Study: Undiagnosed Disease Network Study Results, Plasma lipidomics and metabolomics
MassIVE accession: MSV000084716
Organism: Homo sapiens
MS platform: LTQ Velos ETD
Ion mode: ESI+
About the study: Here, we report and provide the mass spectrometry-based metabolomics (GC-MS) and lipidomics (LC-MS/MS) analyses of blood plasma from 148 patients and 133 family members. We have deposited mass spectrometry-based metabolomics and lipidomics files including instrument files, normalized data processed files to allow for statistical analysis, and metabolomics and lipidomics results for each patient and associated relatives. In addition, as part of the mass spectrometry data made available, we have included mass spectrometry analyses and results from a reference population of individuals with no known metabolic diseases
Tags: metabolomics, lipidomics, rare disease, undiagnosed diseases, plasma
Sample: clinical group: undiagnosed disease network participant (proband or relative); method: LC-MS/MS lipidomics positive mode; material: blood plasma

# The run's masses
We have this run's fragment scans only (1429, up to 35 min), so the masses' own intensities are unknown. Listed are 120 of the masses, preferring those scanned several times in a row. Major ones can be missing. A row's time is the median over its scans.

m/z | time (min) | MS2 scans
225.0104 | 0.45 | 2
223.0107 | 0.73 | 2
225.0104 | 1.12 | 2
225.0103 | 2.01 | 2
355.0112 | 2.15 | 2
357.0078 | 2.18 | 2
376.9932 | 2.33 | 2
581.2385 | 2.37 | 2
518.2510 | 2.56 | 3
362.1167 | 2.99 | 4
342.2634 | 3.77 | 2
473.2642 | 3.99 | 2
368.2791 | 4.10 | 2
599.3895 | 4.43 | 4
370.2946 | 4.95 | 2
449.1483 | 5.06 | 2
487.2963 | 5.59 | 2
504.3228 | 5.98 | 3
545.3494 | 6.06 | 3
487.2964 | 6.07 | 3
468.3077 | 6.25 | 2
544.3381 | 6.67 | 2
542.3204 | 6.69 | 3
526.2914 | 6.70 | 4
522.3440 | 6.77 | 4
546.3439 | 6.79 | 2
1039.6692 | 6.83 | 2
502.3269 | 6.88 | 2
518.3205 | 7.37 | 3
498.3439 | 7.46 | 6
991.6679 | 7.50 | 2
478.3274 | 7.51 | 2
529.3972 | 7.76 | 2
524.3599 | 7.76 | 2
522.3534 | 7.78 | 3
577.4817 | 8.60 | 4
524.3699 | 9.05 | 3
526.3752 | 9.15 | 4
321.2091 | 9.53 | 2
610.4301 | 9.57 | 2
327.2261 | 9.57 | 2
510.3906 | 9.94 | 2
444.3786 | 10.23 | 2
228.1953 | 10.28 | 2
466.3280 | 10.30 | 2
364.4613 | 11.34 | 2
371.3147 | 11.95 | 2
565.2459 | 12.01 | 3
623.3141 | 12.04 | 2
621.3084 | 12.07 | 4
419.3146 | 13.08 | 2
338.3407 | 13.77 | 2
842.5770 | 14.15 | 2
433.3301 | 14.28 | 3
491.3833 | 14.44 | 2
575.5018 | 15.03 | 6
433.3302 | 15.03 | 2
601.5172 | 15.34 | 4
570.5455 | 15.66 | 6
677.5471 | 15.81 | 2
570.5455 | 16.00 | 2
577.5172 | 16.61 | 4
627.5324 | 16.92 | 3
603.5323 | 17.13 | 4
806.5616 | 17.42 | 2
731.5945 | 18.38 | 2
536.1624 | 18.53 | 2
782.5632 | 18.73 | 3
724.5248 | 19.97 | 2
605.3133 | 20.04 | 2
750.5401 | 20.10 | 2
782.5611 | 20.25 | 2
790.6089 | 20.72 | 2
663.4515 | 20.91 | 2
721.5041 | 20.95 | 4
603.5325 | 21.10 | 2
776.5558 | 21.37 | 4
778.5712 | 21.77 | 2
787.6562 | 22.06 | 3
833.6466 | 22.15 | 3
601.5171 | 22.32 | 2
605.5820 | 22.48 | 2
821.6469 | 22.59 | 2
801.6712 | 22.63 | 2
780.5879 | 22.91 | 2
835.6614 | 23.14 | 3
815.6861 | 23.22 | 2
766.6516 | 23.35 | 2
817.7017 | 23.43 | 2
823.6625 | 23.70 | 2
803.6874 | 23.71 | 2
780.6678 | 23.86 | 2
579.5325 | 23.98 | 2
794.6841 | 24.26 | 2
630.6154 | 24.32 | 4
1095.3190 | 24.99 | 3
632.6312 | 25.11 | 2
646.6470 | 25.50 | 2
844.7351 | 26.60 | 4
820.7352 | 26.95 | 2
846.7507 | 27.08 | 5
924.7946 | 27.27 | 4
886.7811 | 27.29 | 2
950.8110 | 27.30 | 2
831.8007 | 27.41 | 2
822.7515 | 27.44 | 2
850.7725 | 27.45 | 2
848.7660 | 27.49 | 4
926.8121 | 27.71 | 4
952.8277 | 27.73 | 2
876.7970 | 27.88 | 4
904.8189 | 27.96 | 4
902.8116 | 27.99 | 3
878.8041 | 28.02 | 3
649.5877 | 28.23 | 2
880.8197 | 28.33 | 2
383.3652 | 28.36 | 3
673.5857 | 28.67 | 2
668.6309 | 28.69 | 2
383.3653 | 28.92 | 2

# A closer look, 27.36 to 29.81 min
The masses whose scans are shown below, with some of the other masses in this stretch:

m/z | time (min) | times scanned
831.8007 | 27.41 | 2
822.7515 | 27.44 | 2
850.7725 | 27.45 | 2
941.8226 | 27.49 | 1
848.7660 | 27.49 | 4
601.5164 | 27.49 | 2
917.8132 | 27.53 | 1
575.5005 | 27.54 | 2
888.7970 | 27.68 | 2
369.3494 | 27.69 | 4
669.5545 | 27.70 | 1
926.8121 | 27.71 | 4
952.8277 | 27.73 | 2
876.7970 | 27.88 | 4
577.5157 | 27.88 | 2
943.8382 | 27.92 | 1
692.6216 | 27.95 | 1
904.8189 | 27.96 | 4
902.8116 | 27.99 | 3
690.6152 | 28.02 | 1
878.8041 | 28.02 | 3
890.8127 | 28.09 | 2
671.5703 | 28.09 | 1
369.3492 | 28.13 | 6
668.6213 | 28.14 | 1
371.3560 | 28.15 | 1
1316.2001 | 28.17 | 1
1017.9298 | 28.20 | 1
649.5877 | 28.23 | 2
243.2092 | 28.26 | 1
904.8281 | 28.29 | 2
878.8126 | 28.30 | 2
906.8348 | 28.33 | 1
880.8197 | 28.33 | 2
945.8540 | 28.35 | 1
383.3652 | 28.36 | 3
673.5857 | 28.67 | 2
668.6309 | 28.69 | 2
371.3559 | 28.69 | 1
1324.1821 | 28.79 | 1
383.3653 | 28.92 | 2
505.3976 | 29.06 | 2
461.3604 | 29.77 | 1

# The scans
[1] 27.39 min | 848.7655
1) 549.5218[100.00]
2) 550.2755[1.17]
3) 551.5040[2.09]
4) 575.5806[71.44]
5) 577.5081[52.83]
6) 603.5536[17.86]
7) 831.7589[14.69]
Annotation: The ion is C53H102NO6+. Likely class: Glycerolipids. A better scan would help confirm this.
Annotated peaks:
- 549.5218 = C36H69O3+
- 577.5081 = C36H67NO4+•
- 603.5536 = C36H75O6+

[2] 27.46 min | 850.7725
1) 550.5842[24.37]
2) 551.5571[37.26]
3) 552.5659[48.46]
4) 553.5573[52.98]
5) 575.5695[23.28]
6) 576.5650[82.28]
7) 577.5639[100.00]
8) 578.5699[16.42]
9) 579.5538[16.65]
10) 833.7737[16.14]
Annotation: Ion formula probably C53H102NO6+. The selected precursor is its M+2 isotope peak.

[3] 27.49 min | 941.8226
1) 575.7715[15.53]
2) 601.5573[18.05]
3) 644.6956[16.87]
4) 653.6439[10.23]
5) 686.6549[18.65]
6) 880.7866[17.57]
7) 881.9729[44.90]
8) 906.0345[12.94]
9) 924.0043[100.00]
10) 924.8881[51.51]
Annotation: Ion formula probably C59H109N2O6+. Another ion of the same compound would help confirm this.

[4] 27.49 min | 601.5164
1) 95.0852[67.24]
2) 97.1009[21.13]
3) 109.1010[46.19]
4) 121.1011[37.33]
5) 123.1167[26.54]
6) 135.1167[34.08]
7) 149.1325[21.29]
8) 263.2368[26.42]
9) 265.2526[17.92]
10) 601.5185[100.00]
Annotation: C39H69O4+; most likely C39H70O5 as [M+H-H2O]+. No structure assigned.
Annotated peaks:
- 95.0852 = C7H11+
- 97.1009 = C7H13+
- 109.1010 = C8H13+
- 121.1011 = C9H13+
- 123.1167 = C9H15+
- 135.1167 = C10H15+
- 149.1325 = C11H17+
- 263.2368 = C18H31O+
- 265.2526 = C18H33O+
- 601.5185 = C39H69O4+ (precursor)

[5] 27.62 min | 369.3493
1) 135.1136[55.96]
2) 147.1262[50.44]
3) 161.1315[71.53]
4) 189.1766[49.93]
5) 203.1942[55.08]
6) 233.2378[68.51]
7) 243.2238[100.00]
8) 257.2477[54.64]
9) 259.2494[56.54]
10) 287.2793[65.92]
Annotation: The ion is C27H45+. A better scan would help confirm this. Much of the strong signal is not assigned to this ion.

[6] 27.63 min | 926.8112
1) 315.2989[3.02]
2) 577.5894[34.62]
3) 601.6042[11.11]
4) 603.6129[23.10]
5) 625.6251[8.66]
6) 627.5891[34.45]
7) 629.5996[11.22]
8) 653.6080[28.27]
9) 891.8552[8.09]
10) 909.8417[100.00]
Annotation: The ion is C59H108NO6+. A better scan would help confirm this.

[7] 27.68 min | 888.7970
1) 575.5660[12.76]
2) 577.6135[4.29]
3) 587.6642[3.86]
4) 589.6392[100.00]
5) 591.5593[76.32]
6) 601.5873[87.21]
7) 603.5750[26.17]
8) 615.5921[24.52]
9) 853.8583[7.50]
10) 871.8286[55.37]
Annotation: Ion formula probably C56H106NO6+. Likely class: Glycerolipids.
Annotated peaks:
- 601.5873 = C41H77O2+
- 615.5921 = C38H79O5+

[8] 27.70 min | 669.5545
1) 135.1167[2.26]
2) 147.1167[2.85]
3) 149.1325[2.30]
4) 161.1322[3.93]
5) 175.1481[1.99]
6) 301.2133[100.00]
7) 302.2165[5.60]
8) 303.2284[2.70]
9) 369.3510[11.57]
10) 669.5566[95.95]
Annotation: Tentatively the lipid CE 18:3 (C45H74O2, [M+Na]+).
Annotated peaks:
- 301.2133 = C18H30NaO2+
- 669.5566 = C45H74NaO2+ (precursor)

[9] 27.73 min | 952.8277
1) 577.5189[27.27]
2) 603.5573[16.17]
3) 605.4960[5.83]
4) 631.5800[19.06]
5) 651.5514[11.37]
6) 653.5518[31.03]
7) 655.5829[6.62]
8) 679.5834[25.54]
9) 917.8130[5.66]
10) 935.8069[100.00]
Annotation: Ion formula probably C61H110NO6+.
Annotated peaks:
- 577.5189 = C37H69O4+
- 603.5573 = C36H75O6+
- 631.5800 = C45H75O+
- 651.5514 = C40H75O6+
- 653.5518 = C43H73O4+
- 655.5829 = C40H79O6+
- 679.5834 = C42H79O6+
- 935.8069 = C61H107O6+ (NH3 lost)

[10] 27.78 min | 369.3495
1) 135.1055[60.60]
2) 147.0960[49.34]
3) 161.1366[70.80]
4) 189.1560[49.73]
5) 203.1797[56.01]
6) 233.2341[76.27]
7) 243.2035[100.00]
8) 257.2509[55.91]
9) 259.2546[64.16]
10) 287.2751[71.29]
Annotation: Ion formula probably C27H45+. A better scan would help confirm this. Much of the strong signal is not assigned to this ion.

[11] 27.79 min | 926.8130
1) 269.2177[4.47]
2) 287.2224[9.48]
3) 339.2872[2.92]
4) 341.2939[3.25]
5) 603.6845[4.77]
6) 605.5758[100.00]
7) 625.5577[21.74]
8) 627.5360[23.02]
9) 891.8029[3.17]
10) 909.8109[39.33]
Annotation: Ion formula probably C59H108NO6+.
Annotated peaks:
- 287.2224 = C16H31O4+
- 625.5577 = C42H73O3+
- 627.5360 = C41H71O4+
- 909.8109 = C59H107NO5+•

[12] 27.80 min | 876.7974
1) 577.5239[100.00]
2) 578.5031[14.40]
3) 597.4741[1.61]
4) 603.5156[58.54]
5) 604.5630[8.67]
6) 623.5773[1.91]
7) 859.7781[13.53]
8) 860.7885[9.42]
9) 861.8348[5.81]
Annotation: Ion formula probably C55H106NO6+. A better scan would help confirm this.

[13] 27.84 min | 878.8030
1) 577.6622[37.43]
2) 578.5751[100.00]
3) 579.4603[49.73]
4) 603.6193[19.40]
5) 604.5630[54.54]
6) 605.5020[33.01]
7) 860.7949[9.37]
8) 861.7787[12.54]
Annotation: Ion formula probably C55H106NO6+. The selected precursor is its M+2 isotope peak.

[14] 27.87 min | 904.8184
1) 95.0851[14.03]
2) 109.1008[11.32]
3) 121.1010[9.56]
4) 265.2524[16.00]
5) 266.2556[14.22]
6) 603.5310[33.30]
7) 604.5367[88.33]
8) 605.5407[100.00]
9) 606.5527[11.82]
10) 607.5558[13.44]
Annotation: Ion formula probably C56H107N2O6+. The selected precursor is its M+1 isotope peak.

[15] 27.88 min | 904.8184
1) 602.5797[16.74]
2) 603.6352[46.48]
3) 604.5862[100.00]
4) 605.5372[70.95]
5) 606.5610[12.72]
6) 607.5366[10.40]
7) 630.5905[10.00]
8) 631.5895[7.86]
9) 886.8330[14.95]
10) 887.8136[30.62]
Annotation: Ion formula probably C57H108NO6+. The selected precursor is its M+2 isotope peak.

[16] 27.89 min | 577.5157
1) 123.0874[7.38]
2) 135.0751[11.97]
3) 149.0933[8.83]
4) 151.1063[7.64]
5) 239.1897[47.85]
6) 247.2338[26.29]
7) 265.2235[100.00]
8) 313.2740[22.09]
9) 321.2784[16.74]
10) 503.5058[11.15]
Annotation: The ion is C37H69O4+. A better scan would help confirm this. Much of the strong signal is not assigned to this ion.

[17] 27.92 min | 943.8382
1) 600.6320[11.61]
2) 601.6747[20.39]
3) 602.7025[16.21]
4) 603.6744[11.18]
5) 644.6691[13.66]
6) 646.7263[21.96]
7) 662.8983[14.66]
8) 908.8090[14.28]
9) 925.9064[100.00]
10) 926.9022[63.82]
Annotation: Ion formula probably C59H111N2O6+. Another ion of the same compound would help confirm this.

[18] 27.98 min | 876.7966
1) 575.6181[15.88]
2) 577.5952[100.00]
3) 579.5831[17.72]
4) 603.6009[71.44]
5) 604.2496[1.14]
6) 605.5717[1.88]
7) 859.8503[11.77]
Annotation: Ion formula probably C55H106NO6+. A better scan would help confirm this.

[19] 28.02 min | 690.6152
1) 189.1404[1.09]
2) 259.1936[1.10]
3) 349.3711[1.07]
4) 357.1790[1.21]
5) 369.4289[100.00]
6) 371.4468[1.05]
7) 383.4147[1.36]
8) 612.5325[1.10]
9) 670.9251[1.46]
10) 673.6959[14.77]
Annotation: Ion formula probably C47H80NO2+. Much of the strong signal is not assigned to this ion.

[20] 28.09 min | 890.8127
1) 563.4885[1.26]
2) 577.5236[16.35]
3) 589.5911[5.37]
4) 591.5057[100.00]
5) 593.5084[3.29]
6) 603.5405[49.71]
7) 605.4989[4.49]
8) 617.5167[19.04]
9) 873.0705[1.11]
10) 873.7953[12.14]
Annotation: The ion is C56H108NO6+. Much of the strong signal is not assigned to this ion.

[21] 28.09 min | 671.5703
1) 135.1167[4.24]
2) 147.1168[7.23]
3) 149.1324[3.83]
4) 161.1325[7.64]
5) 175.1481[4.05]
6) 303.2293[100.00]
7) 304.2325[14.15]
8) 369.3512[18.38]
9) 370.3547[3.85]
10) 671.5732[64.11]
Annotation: Tentatively the lipid CE 18:2 (C45H76O2, [M+Na]+).
Annotated peaks:
- 135.1167 = C10H15+
- 147.1168 = C11H15+
- 161.1325 = C12H17+
- 175.1481 = C13H19+
- 303.2293 = C18H32NaO2+
- 671.5732 = C45H76NaO2+ (precursor)

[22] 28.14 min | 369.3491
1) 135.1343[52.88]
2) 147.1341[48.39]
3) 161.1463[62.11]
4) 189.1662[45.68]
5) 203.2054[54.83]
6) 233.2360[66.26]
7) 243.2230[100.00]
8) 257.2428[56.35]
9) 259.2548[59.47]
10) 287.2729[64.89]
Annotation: Ion formula probably C27H45+. A better scan would help confirm this. Much of the strong signal is not assigned to this ion.

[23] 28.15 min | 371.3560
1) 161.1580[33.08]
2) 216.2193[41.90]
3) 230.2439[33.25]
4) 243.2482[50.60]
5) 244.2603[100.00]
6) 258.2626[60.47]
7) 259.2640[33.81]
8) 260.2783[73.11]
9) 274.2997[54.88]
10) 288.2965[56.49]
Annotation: Ion formula probably C27H45+. The selected precursor is its M+2 isotope peak.

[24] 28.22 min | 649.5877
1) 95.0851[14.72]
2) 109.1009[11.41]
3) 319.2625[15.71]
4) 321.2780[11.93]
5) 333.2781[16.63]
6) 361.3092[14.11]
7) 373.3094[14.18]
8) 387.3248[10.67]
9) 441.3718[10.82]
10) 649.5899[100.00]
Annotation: Tentatively the lipid CE 18:2 (C45H76O2, [M+H]+).
Annotated peaks:
- 95.0851 = C7H11+
- 109.1009 = C8H13+
- 319.2625 = C21H35O2+
- 321.2780 = C21H37O2+
- 333.2781 = C22H37O2+
- 361.3092 = C24H41O2+
- 373.3094 = C25H41O2+
- 387.3248 = C26H43O2+
- 441.3718 = C30H49O2+
- 649.5899 = C45H77O2+ (precursor)

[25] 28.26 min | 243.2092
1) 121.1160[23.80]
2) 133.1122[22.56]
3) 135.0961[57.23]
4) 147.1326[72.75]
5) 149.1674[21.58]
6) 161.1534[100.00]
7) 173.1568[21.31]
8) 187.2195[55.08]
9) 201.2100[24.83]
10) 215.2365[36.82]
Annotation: The ion is C18H27+. A better scan would help confirm this. Much of the strong signal is not assigned to this ion.

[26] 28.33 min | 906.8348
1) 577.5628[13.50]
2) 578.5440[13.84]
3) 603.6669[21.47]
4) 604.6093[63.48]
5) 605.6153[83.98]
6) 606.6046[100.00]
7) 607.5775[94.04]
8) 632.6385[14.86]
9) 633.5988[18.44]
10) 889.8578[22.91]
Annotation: Ion formula probably C57H110NO6+. The selected precursor is its M+2 isotope peak.

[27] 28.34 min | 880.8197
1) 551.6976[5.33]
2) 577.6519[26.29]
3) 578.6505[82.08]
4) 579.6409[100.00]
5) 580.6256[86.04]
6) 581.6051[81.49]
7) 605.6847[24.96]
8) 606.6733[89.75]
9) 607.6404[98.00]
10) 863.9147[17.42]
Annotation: Ion formula probably C55H108NO6+. The selected precursor is its M+2 isotope peak.

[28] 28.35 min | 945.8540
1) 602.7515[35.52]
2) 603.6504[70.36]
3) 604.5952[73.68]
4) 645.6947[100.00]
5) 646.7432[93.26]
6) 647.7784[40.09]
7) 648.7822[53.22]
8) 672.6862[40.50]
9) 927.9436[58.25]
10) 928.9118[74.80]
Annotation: Ion formula probably C59H113N2O6+. Another ion of the same compound would help confirm this.

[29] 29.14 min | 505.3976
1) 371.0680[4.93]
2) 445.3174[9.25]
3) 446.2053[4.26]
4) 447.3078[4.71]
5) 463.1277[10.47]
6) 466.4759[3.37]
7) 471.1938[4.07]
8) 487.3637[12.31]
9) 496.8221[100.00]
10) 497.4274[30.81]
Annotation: Ion formula probably C30H53N2O4+. A better scan would help confirm this. Much of the strong signal is not assigned to this ion.

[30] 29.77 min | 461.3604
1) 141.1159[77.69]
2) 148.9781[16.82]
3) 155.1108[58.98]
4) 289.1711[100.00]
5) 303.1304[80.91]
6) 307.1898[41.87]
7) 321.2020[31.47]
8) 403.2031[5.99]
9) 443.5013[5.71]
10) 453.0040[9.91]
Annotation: Ion formula probably C29H49O4+. Another ion of the same compound would help confirm this. Much of the strong signal is not assigned to this ion.

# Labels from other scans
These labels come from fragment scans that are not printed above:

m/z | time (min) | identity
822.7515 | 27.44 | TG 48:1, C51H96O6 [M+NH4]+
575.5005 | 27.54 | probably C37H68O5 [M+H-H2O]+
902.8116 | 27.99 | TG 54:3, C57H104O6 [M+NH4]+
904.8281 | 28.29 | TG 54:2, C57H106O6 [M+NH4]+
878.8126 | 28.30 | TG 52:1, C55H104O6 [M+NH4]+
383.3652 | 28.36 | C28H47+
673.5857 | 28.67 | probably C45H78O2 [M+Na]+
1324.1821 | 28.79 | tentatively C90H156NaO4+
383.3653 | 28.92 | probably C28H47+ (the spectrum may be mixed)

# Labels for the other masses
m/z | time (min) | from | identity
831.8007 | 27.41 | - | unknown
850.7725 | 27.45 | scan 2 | perhaps an isotope peak of C53H102NO6+
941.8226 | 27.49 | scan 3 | tentatively C59H109N2O6+
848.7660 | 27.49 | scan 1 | probably C53H102NO6+
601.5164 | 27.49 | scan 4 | probably C39H70O5 [M+H-H2O]+
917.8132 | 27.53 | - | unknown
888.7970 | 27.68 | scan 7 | tentatively C56H106NO6+
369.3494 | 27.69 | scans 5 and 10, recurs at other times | probably C27H45+ (the spectrum may be mixed) (perhaps background, or a peak's tail)
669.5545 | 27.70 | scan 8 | tentatively CE 18:3, C45H74O2 [M+Na]+
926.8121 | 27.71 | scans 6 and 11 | probably C59H108NO6+
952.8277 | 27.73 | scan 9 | tentatively C61H110NO6+
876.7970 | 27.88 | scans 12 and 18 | tentatively C55H106NO6+
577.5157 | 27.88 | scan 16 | probably C37H69O4+ (the spectrum may be mixed)
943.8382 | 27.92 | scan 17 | tentatively C59H111N2O6+
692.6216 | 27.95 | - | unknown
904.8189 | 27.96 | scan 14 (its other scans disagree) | perhaps an isotope peak of C56H107N2O6+
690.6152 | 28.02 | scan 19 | tentatively C47H80NO2+ (the spectrum may be mixed)
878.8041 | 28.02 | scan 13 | perhaps an isotope peak of C55H106NO6+
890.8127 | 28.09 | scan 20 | probably C56H108NO6+ (the spectrum may be mixed)
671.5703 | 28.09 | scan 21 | tentatively CE 18:2, C45H76O2 [M+Na]+
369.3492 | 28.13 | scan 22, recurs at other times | tentatively C27H45+ (the spectrum may be mixed) (perhaps background, or a peak's tail)
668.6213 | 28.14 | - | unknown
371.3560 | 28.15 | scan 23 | perhaps an isotope peak of C27H45+
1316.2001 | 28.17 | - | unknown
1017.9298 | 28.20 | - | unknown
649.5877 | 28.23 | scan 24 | tentatively CE 18:2, C45H76O2 [M+H]+
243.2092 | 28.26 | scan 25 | probably C18H27+ (the spectrum may be mixed)
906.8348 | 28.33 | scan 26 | perhaps an isotope peak of C57H110NO6+
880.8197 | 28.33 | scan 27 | perhaps an isotope peak of C55H108NO6+
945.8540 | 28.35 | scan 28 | tentatively C59H113N2O6+
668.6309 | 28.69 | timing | probably [M+NH4]+ of the molecule that gives 673.5857 (C45H78O2)
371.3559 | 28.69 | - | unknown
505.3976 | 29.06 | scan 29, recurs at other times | tentatively C30H53N2O4+ (the spectrum may be mixed) (perhaps background, or a peak's tail)
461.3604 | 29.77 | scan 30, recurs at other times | tentatively C29H49O4+ (the spectrum may be mixed) (perhaps background, or a peak's tail)

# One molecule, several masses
- At 28.67 min, 2 masses probably come from one molecule, C45H78O2: 673.5857 [M+Na]+ and 668.6309 [M+NH4]+.